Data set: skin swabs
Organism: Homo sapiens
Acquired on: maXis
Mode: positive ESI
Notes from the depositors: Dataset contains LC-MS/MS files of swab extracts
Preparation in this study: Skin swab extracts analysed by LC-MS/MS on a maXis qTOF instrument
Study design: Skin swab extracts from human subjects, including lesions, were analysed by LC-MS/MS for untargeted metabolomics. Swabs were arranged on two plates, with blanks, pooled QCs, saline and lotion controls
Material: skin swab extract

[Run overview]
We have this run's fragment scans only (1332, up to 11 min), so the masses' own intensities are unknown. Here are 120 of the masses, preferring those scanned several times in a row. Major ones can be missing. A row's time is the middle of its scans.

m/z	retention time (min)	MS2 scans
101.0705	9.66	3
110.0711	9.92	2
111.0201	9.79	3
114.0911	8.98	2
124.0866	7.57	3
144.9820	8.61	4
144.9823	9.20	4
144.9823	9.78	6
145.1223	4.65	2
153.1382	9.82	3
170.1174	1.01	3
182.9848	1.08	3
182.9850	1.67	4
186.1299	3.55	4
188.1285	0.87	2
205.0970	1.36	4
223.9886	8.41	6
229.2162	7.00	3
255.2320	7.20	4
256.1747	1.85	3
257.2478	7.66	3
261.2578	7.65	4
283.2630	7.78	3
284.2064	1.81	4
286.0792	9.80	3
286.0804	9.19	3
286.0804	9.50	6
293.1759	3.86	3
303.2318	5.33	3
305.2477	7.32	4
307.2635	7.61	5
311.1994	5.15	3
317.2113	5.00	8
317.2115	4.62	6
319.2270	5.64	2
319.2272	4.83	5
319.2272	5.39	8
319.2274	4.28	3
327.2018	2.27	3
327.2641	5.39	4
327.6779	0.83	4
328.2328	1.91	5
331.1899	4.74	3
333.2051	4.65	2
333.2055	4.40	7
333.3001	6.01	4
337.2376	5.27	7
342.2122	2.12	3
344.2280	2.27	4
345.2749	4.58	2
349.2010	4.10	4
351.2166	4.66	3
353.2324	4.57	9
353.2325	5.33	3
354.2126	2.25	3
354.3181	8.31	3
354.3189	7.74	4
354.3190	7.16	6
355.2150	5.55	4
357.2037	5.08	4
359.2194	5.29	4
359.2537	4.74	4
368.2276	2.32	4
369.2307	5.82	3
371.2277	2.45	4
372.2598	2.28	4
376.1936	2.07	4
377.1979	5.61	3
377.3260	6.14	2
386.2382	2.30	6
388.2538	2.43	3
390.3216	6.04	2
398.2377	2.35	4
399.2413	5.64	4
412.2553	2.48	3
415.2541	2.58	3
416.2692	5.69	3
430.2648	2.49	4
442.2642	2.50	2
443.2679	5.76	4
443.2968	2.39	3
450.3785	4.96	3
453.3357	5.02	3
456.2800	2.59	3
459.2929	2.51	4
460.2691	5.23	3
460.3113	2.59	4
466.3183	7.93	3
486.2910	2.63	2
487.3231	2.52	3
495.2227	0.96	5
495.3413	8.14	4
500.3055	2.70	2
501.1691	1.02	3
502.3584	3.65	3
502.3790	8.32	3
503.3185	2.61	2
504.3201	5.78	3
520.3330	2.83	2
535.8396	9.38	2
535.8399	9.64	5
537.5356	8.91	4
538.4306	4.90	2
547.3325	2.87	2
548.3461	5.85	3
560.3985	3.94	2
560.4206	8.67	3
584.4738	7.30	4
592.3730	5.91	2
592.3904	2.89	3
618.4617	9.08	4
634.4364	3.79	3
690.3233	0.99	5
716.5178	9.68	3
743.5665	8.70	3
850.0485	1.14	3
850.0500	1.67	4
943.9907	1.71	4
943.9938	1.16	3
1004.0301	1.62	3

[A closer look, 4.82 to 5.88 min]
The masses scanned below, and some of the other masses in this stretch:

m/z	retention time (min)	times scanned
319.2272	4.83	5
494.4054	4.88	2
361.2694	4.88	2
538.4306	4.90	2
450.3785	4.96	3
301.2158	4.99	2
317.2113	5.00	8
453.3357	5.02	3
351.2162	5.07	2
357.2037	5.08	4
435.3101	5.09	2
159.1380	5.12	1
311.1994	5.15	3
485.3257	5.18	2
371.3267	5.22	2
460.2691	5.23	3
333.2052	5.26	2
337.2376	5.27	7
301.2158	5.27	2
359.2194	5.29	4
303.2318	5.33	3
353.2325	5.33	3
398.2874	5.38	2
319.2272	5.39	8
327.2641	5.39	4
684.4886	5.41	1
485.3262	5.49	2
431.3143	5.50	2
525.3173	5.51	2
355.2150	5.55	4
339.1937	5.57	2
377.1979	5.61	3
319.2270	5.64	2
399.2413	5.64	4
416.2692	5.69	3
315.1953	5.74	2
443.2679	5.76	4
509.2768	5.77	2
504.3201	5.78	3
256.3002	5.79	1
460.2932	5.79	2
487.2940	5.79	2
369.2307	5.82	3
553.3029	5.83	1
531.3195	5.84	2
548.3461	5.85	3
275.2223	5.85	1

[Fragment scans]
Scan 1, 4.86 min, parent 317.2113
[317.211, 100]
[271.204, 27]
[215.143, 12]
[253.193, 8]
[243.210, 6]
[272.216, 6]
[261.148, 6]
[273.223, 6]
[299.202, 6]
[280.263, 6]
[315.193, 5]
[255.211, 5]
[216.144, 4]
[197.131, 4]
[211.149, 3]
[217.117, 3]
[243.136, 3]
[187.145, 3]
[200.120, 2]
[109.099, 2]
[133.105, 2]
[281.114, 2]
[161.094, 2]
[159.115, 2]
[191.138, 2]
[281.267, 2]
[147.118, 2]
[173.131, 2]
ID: C20H29O3+; most likely C20H28O3 as [M+H]+. No structure assigned.
Annotated peaks: 147.118 = C11H15+ | 159.115 = C12H15+ | 161.094 = C11H13O+ | 173.131 = C13H17+ | 197.131 = C15H17+ | 211.149 = C16H19+ | 215.143 = C15H19O+ | 243.136 = C16H19O2+ loss of C4H10O | 243.210 = C18H27+ loss of C2H2O3 | 253.193 = C19H25+ loss of CH2O2 + H2O | 255.211 = C19H27+ loss of CH2O3 | 261.148 = C16H21O3+ loss of C4H8 | 271.204 = C19H27O+ loss of CH2O2 | 273.223 = C19H29O+ loss of CO2 | 299.202 = C20H27O2+ loss of H2O | 317.211 = C20H29O3+ (precursor)
Possible structures (probability): 0.25 7-oxo-13-epi-pimara-8,15-dien-18-oic acid, C=CC1(C)CCC2=C(C1)C(=O)CC1C(C)(C(=O)O)CCCC21C as [M+H]+ | 0.08 C=CC1(C)CCC2=C(CCC3C(C)(C(=O)O)CCCC23C)C1=O as [M+H]+ | 0.03 CC(C)C1(O)C=C2C(=O)CC3C(C)(C(=O)O)CCCC3(C)C2CC1 as [M+H-H2O]+ | 0.03 Rosenonolactone, C=CC1(C)CCC2(C)C(C1)C(=O)CC1C3(C)CCCC12OC3=O as [M+H]+ | 0.61 other

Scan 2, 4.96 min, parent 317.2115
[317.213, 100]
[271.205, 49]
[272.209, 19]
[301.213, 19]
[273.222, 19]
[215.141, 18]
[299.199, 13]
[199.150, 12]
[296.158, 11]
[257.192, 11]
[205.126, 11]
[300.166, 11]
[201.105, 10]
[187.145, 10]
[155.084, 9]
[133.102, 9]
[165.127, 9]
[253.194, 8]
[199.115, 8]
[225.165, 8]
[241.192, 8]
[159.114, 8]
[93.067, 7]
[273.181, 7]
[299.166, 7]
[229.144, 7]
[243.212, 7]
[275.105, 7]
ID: The ion is C20H29O3+.
Annotated peaks: 133.102 = C10H13+ | 155.084 = C12H11+ | 165.127 = C11H17O+ | 199.150 = C15H19+ | 215.141 = C15H19O+ | 225.165 = C17H21+ loss of C3H8O3 | 243.212 = C18H27+ loss of C2H2O3 | 253.194 = C19H25+ loss of CH2O2 + H2O | 257.192 = C18H25O+ loss of C2H4O2 | 271.205 = C19H27O+ loss of CH2O2 | 273.181 = C18H25O2+ loss of C2H4O | 273.222 = C19H29O+ loss of CO2 | 299.199 = C20H27O2+ loss of H2O | 317.213 = C20H29O3+ (precursor)

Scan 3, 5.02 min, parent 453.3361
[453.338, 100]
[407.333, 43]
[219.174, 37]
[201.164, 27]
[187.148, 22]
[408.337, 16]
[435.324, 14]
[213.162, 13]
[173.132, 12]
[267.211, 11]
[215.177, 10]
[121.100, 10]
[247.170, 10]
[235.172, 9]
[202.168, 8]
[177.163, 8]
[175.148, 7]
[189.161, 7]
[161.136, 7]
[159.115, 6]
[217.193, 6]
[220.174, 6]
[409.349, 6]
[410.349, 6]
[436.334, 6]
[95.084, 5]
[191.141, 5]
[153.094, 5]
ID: The ion is C30H45O3+.
Annotated peaks: 95.084 = C7H11+ | 121.100 = C9H13+ | 159.115 = C12H15+ | 173.132 = C13H17+ | 175.148 = C13H19+ | 177.163 = C13H21+ | 187.148 = C14H19+ | 189.161 = C14H21+ | 191.141 = C13H19O+ | 201.164 = C15H21+ | 213.162 = C16H21+ | 215.177 = C16H23+ | 217.193 = C16H25+ | 219.174 = C15H23O+ | 247.170 = C16H23O2+ | 267.211 = C20H27+ | 407.333 = C29H43O+ loss of CH2O2 | 409.349 = C29H45O+ loss of CO2 | 435.324 = C30H43O2+ loss of H2O | 453.338 = C30H45O3+ (precursor)

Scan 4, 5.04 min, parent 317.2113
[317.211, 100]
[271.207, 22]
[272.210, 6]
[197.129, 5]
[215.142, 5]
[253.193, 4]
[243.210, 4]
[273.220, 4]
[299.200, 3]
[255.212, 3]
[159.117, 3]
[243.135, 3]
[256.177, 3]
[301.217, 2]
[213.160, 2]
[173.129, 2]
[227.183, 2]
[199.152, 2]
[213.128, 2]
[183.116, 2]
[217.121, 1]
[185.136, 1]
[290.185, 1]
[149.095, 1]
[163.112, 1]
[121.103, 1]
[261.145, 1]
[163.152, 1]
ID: The ion is C20H29O3+.
Annotated peaks: 121.103 = C9H13+ | 149.095 = C10H13O+ | 159.117 = C12H15+ | 163.112 = C11H15O+ | 183.116 = C14H15+ | 213.128 = C15H17O+ | 215.142 = C15H19O+ | 217.121 = C14H17O2+ | 243.135 = C16H19O2+ loss of C4H10O | 243.210 = C18H27+ loss of C2H2O3 | 253.193 = C19H25+ loss of CH2O2 + H2O | 255.212 = C19H27+ loss of CH2O3 | 261.145 = C16H21O3+ loss of C4H8 | 271.207 = C19H27O+ loss of CH2O2 | 273.220 = C19H29O+ loss of CO2 | 299.200 = C20H27O2+ loss of H2O | 317.211 = C20H29O3+ (precursor)

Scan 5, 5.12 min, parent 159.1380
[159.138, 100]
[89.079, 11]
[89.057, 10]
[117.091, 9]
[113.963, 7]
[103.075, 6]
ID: C9H19O2+; most likely C9H18O2 as [M+H]+. No structure assigned.

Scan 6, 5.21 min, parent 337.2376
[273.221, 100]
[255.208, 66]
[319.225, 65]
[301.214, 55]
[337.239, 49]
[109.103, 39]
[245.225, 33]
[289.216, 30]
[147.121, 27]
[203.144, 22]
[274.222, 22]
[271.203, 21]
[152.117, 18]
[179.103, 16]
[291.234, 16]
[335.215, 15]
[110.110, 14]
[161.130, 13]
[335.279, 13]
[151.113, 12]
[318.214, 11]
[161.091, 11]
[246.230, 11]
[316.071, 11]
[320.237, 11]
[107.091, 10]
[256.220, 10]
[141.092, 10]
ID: C20H33O4+; most likely C20H32O4 as [M+H]+. No structure assigned.
Annotated peaks: 109.103 = C8H13+ | 141.092 = C8H13O2+ | 151.113 = C10H15O+ | 203.144 = C14H19O+ | 245.225 = C18H29+ loss of C2H4O4 | 255.208 = C19H27+ | 271.203 = C19H27O+ | 273.221 = C19H29O+ loss of CH2O2 + H2O | 289.216 = C19H29O2+ loss of CH4O2 | 291.234 = C19H31O2+ loss of CH2O2 | 301.214 = C20H29O2+ loss of 2 H2O | 319.225 = C20H31O3+ loss of H2O | 337.239 = C20H33O4+ (precursor)

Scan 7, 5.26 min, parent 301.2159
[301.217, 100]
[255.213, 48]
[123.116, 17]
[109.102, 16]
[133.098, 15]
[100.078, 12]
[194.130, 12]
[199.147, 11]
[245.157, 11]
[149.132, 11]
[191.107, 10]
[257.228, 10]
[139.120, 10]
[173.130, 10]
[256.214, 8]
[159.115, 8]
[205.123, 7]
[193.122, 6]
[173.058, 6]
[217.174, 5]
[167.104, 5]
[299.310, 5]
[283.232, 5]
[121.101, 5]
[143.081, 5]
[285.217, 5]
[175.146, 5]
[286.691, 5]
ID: The ion is C20H29O2+.
Annotated peaks: 109.102 = C8H13+ | 121.101 = C9H13+ | 123.116 = C9H15+ | 149.132 = C11H17+ | 159.115 = C12H15+ | 173.058 = C11H9O2+ | 175.146 = C13H19+ | 191.107 = C12H15O2+ | 193.122 = C12H17O2+ | 199.147 = C15H19+ | 205.123 = C13H17O2+ loss of C7H12 | 255.213 = C19H27+ loss of CH2O2 | 257.228 = C19H29+ loss of CO2 | 301.217 = C20H29O2+ (precursor)

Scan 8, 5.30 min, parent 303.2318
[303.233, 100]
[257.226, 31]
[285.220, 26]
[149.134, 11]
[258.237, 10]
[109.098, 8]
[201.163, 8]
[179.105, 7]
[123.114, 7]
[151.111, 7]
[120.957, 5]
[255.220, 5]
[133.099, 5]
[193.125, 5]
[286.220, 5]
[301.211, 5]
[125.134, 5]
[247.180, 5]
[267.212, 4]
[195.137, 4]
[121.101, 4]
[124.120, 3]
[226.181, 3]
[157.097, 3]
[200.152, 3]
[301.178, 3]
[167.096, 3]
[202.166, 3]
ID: The ion is C20H31O2+.
Annotated peaks: 121.101 = C9H13+ | 125.134 = C9H17+ | 133.099 = C10H13+ | 151.111 = C10H15O+ | 179.105 = C11H15O2+ | 195.137 = C12H19O2+ | 201.163 = C15H21+ | 257.226 = C19H29+ loss of CH2O2 | 267.212 = C20H27+ loss of 2 H2O | 285.220 = C20H29O+ loss of H2O | 303.233 = C20H31O2+ (precursor)

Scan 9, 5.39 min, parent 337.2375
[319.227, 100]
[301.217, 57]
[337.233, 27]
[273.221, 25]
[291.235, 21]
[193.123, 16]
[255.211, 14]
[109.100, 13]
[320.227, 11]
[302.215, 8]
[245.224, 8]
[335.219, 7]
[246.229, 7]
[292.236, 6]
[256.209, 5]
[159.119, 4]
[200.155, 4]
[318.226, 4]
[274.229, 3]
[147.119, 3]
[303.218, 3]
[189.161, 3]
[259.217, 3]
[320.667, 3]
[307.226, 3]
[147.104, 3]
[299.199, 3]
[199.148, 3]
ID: C20H33O4+; most likely C20H32O4 as [M+H]+. No structure assigned.
Annotated peaks: 109.100 = C8H13+ | 193.123 = C12H17O2+ | 245.224 = C18H29+ loss of C2H4O4 | 255.211 = C19H27+ | 273.221 = C19H29O+ loss of CH2O2 + H2O | 291.235 = C19H31O2+ loss of CH2O2 | 301.217 = C20H29O2+ loss of 2 H2O | 319.227 = C20H31O3+ loss of H2O | 337.233 = C20H33O4+ (precursor)

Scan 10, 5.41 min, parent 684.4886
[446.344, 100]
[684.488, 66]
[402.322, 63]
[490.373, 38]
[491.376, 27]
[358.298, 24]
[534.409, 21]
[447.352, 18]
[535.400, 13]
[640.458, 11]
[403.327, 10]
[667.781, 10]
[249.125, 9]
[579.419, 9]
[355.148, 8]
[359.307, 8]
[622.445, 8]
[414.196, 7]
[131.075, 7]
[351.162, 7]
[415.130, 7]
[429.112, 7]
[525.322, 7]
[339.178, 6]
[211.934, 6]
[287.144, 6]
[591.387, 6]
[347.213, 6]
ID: Formula candidates: C38H70NO7S+ 0.10.

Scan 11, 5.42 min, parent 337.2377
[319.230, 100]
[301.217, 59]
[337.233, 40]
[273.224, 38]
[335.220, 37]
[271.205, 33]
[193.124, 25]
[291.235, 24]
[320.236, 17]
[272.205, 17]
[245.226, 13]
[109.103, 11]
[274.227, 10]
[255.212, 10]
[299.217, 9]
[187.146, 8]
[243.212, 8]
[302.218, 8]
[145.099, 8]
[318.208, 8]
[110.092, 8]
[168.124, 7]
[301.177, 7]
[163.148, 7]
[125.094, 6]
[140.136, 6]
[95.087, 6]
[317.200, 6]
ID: C20H33O4+; most likely C20H32O4 as [M+H]+. No structure assigned.
Annotated peaks: 95.087 = C7H11+ | 125.094 = C8H13O+ | 145.099 = C11H13+ | 163.148 = C12H19+ | 187.146 = C14H19+ | 193.124 = C12H17O2+ | 243.212 = C18H27+ loss of C2H6O4 | 245.226 = C18H29+ loss of C2H4O4 | 255.212 = C19H27+ | 271.205 = C19H27O+ | 273.224 = C19H29O+ loss of CH2O2 + H2O | 301.217 = C20H29O2+ loss of 2 H2O | 319.230 = C20H31O3+ loss of H2O | 337.233 = C20H33O4+ (precursor)

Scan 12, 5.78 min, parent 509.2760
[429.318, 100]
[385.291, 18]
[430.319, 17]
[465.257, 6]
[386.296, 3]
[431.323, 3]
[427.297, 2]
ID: [M+Na]+ of C22H46O9S; a weak lead is C12-alkyl-5-ethoxy-sulfate, CCCCCCCCCCCCOCCOCCOCCOCCOCCOS(=O)(=O)O or something close to it. A better scan would help confirm this.
Annotated peaks: 385.291 = C20H42NaO5+ | 429.318 = C22H46NaO6+ loss of SO3

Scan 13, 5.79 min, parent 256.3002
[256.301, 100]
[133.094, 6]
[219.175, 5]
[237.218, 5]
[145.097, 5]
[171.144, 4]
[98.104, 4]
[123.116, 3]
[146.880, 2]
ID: Best ion formula, uncertain: C17H38N+. A better scan would help confirm this.

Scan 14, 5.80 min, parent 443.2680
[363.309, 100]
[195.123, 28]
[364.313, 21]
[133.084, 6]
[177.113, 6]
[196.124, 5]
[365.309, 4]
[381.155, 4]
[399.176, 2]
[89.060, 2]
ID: Likely CCCCCCCCCCCCOCCOCCOCCOCCOS(=O)(=O)O or a close isomer (C20H42O8S, [M+H]+).
Annotated peaks: 133.084 = C6H13O3+ | 177.113 = C8H17O4+ | 195.123 = C8H19O5+ | 363.309 = C20H43O5+ loss of SO3

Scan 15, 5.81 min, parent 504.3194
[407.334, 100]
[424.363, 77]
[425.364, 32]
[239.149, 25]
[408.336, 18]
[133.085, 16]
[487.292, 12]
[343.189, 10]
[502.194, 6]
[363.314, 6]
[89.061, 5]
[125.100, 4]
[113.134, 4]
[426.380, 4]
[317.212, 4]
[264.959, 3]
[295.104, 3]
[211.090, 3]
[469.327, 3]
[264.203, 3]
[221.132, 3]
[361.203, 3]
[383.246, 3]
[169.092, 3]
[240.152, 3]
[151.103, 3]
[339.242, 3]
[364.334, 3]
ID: Elutes with scan 12, and the two masses fit one molecule, C22H46O9S, as [M+Na]+ there and [M+NH4]+ here. [M+NH4]+ of C22H46O9S; a weak lead is C12-alkyl-5-ethoxy-sulfate, CCCCCCCCCCCCOCCOCCOCCOCCOCCOS(=O)(=O)O or something close to it.
Annotated peaks: 89.061 = C4H9O2+ | 113.134 = C8H17+ | 133.085 = C6H13O3+ | 363.314 = C20H43O5+ | 407.334 = C22H47O6+ loss of H3NO3S | 487.292 = C22H47O9S+ loss of NH3

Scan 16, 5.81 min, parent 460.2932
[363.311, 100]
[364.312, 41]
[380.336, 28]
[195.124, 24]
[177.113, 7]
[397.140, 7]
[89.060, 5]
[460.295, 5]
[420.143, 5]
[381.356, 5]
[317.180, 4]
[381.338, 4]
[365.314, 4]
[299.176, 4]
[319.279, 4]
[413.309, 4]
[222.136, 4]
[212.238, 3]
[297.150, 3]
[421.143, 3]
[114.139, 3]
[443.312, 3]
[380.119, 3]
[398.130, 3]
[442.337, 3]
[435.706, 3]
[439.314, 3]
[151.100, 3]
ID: Appears at about the same time as scan 14, and the two masses fit one molecule, C20H42O8S, as [M+H]+ there and [M+NH4]+ here. [M+NH4]+ of C20H42O8S; a weak lead is CCCCCCCCCCCCOCCOCCOCCOCCOS(=O)(=O)O or something close to it. Likely class: Organic sulfuric acids and derivatives.
Annotated peaks: 89.060 = C4H9O2+ | 177.113 = C8H17O4+ | 195.124 = C8H19O5+ | 363.311 = C20H43O5+ loss of H3NO3S | 460.295 = C20H46NO8S+ (precursor)

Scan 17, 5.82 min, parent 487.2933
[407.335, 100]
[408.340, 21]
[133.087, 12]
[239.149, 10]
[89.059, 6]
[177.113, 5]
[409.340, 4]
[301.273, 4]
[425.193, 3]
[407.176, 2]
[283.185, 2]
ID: Comes out with scan 12, and the two masses fit one molecule, C22H46O9S, as [M+Na]+ there and [M+H]+ here. Likely C12-alkyl-5-ethoxy-sulfate, CCCCCCCCCCCCOCCOCCOCCOCCOCCOS(=O)(=O)O or a close isomer (C22H46O9S, [M+H]+).
Annotated peaks: 89.059 = C4H9O2+ | 133.087 = C6H13O3+ | 177.113 = C8H17O4+ | 239.149 = C10H23O6+ | 407.335 = C22H47O6+ loss of SO3

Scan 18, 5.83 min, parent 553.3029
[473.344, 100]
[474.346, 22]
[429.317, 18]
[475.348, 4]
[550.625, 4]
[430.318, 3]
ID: [M+Na]+ of C24H50O10S; a weak lead is CCCCCCCCCCCCOCCOCCOCCOCCOCCOCCOS(=O)(=O)O or something close to it. Likely class: Organic sulfuric acids and derivatives.
Annotated peaks: 429.317 = C22H46NaO6+ | 473.344 = C24H50NaO7+ loss of SO3

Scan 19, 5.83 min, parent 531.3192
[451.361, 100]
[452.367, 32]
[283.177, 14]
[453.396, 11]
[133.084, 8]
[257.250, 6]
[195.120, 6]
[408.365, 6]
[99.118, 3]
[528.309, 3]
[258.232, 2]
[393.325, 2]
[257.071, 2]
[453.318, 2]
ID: Appears at about the same time as scan 18, and together they fit one molecule, C24H50O10S, as [M+Na]+ there and [M+H]+ here. [M+H]+ of C24H50O10S; a weak lead is CCCCCCCCCCCCOCCOCCOCCOCCOCCOCCOS(=O)(=O)O or something close to it.
Annotated peaks: 133.084 = C6H13O3+ | 195.120 = C12H19S+ | 283.177 = C12H27O7+ | 451.361 = C24H51O7+ loss of SO3

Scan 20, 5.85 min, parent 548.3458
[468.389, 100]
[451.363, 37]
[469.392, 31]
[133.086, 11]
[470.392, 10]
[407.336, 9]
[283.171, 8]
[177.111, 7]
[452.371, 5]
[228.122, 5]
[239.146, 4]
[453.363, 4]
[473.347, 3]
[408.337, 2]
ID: Appears at about the same time as scan 18, and the two masses fit one molecule, C24H50O10S, as [M+Na]+ there and [M+NH4]+ here. That would make the ion C24H54NO10S+.

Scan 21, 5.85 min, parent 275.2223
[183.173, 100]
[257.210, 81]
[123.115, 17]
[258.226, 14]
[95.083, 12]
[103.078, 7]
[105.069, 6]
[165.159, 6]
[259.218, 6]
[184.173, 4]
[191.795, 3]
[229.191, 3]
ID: Probably MG 12:0, C15H30O4, as [M+H]+.
Annotated peaks: 105.069 = C8H9+ | 123.115 = C9H15+ | 183.173 = C12H23O+ loss of C3H8O3 | 257.210 = C15H29O3+ loss of H2O

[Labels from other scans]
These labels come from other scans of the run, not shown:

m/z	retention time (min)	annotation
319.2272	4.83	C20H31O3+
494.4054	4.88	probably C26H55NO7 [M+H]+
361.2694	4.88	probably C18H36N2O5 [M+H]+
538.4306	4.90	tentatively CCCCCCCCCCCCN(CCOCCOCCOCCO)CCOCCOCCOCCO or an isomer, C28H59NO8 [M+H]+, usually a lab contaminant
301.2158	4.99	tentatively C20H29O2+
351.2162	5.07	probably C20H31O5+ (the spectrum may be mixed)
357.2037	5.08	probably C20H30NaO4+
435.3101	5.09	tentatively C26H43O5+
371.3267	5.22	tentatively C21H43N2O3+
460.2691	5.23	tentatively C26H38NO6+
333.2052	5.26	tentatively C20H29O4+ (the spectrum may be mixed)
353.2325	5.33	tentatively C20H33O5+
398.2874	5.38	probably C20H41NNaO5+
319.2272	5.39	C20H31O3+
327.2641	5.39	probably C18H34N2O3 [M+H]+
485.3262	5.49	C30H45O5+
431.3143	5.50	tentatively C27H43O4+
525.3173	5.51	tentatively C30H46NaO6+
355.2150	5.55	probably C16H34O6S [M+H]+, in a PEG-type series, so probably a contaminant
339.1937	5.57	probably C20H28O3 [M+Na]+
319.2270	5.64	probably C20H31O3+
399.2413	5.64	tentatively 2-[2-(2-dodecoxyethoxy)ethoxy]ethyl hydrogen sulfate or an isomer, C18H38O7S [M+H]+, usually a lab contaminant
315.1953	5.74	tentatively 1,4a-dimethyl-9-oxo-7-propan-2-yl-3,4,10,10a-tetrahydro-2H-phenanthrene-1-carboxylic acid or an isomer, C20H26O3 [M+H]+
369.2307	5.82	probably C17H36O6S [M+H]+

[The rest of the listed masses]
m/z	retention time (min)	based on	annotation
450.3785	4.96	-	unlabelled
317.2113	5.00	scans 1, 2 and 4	probably C20H28O3 [M+H]+
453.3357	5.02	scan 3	C30H45O3+
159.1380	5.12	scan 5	probably C9H18O2 [M+H]+
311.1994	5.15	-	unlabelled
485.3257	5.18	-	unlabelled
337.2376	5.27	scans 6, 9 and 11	probably C20H32O4 [M+H]+
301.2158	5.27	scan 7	C20H29O2+
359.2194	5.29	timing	probably [M+Na]+ of the molecule that gives 337.2376 (C20H32O4)
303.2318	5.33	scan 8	C20H31O2+
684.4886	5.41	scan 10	unlabelled
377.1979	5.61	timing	probably [M+Na]+ of the molecule that gives 355.2150 (C16H34O6S), in a PEG-type series, so probably a contaminant
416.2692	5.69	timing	probably [M+NH4]+ of the molecule that gives 399.2413 (C18H38O7S), usually a lab contaminant
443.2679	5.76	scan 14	likely CCCCCCCCCCCCOCCOCCOCCOCCOS(=O)(=O)O or an isomer, C20H42O8S [M+H]+, usually a lab contaminant
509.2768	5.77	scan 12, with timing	probably [M+Na]+ of the molecule that gives 487.2940 (likely C12-alkyl-5-ethoxy-sulfate or an isomer), usually a lab contaminant
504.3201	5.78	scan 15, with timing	probably [M+NH4]+ of the molecule that gives 487.2940 (likely C12-alkyl-5-ethoxy-sulfate or an isomer), usually a lab contaminant
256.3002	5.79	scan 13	tentatively C17H38N+
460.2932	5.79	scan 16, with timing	probably [M+NH4]+ of the molecule that gives 443.2679 (likely CCCCCCCCCCCCOCCOCCOCCOCCOS(=O)(=O)O or an isomer), usually a lab contaminant
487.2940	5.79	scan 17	likely C12-alkyl-5-ethoxy-sulfate or an isomer, C22H46O9S [M+H]+, usually a lab contaminant
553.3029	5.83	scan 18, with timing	probably [M+Na]+ of the molecule that gives 531.3195 (tentatively CCCCCCCCCCCCOCCOCCOCCOCCOCCOCCOS(=O)(=O)O or an isomer), usually a lab contaminant
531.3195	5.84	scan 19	tentatively CCCCCCCCCCCCOCCOCCOCCOCCOCCOCCOS(=O)(=O)O or an isomer, C24H50O10S [M+H]+, usually a lab contaminant
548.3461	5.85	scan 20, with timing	probably [M+NH4]+ of the molecule that gives 531.3195 (tentatively CCCCCCCCCCCCOCCOCCOCCOCCOCCOCCOS(=O)(=O)O or an isomer), usually a lab contaminant
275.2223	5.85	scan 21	likely MG 12:0, C15H30O4 [M+H]+

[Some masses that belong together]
- At 5.27 min, 2 masses probably come from one molecule, C20H32O4: 337.2376 [M+H]+ and 359.2194 [M+Na]+.
- At 5.55 min, 2 masses probably come from one molecule, C16H34O6S, in a PEG-type series, so probably a contaminant: 355.2150 [M+H]+ and 377.1979 [M+Na]+.
- At 5.64 min, 2 masses probably come from one molecule, tentatively 2-[2-(2-dodecoxyethoxy)ethoxy]ethyl hydrogen sulfate or an isomer (C18H38O7S), usually a lab contaminant: 399.2413 [M+H]+ and 416.2692 [M+NH4]+.
- At 5.76 min, 2 masses probably come from one molecule, likely CCCCCCCCCCCCOCCOCCOCCOCCOS(=O)(=O)O or an isomer (C20H42O8S), usually a lab contaminant: 443.2679 [M+H]+ and 460.2932 [M+NH4]+.
- At 5.79 min, 3 masses probably come from one molecule, likely C12-alkyl-5-ethoxy-sulfate or an isomer (C22H46O9S), usually a lab contaminant: 487.2940 [M+H]+, 509.2768 [M+Na]+ and 504.3201 [M+NH4]+.
- At 5.84 min, 3 masses probably come from one molecule, tentatively CCCCCCCCCCCCOCCOCCOCCOCCOCCOCCOS(=O)(=O)O or an isomer (C24H50O10S), usually a lab contaminant: 531.3195 [M+H]+, 553.3029 [M+Na]+ and 548.3461 [M+NH4]+.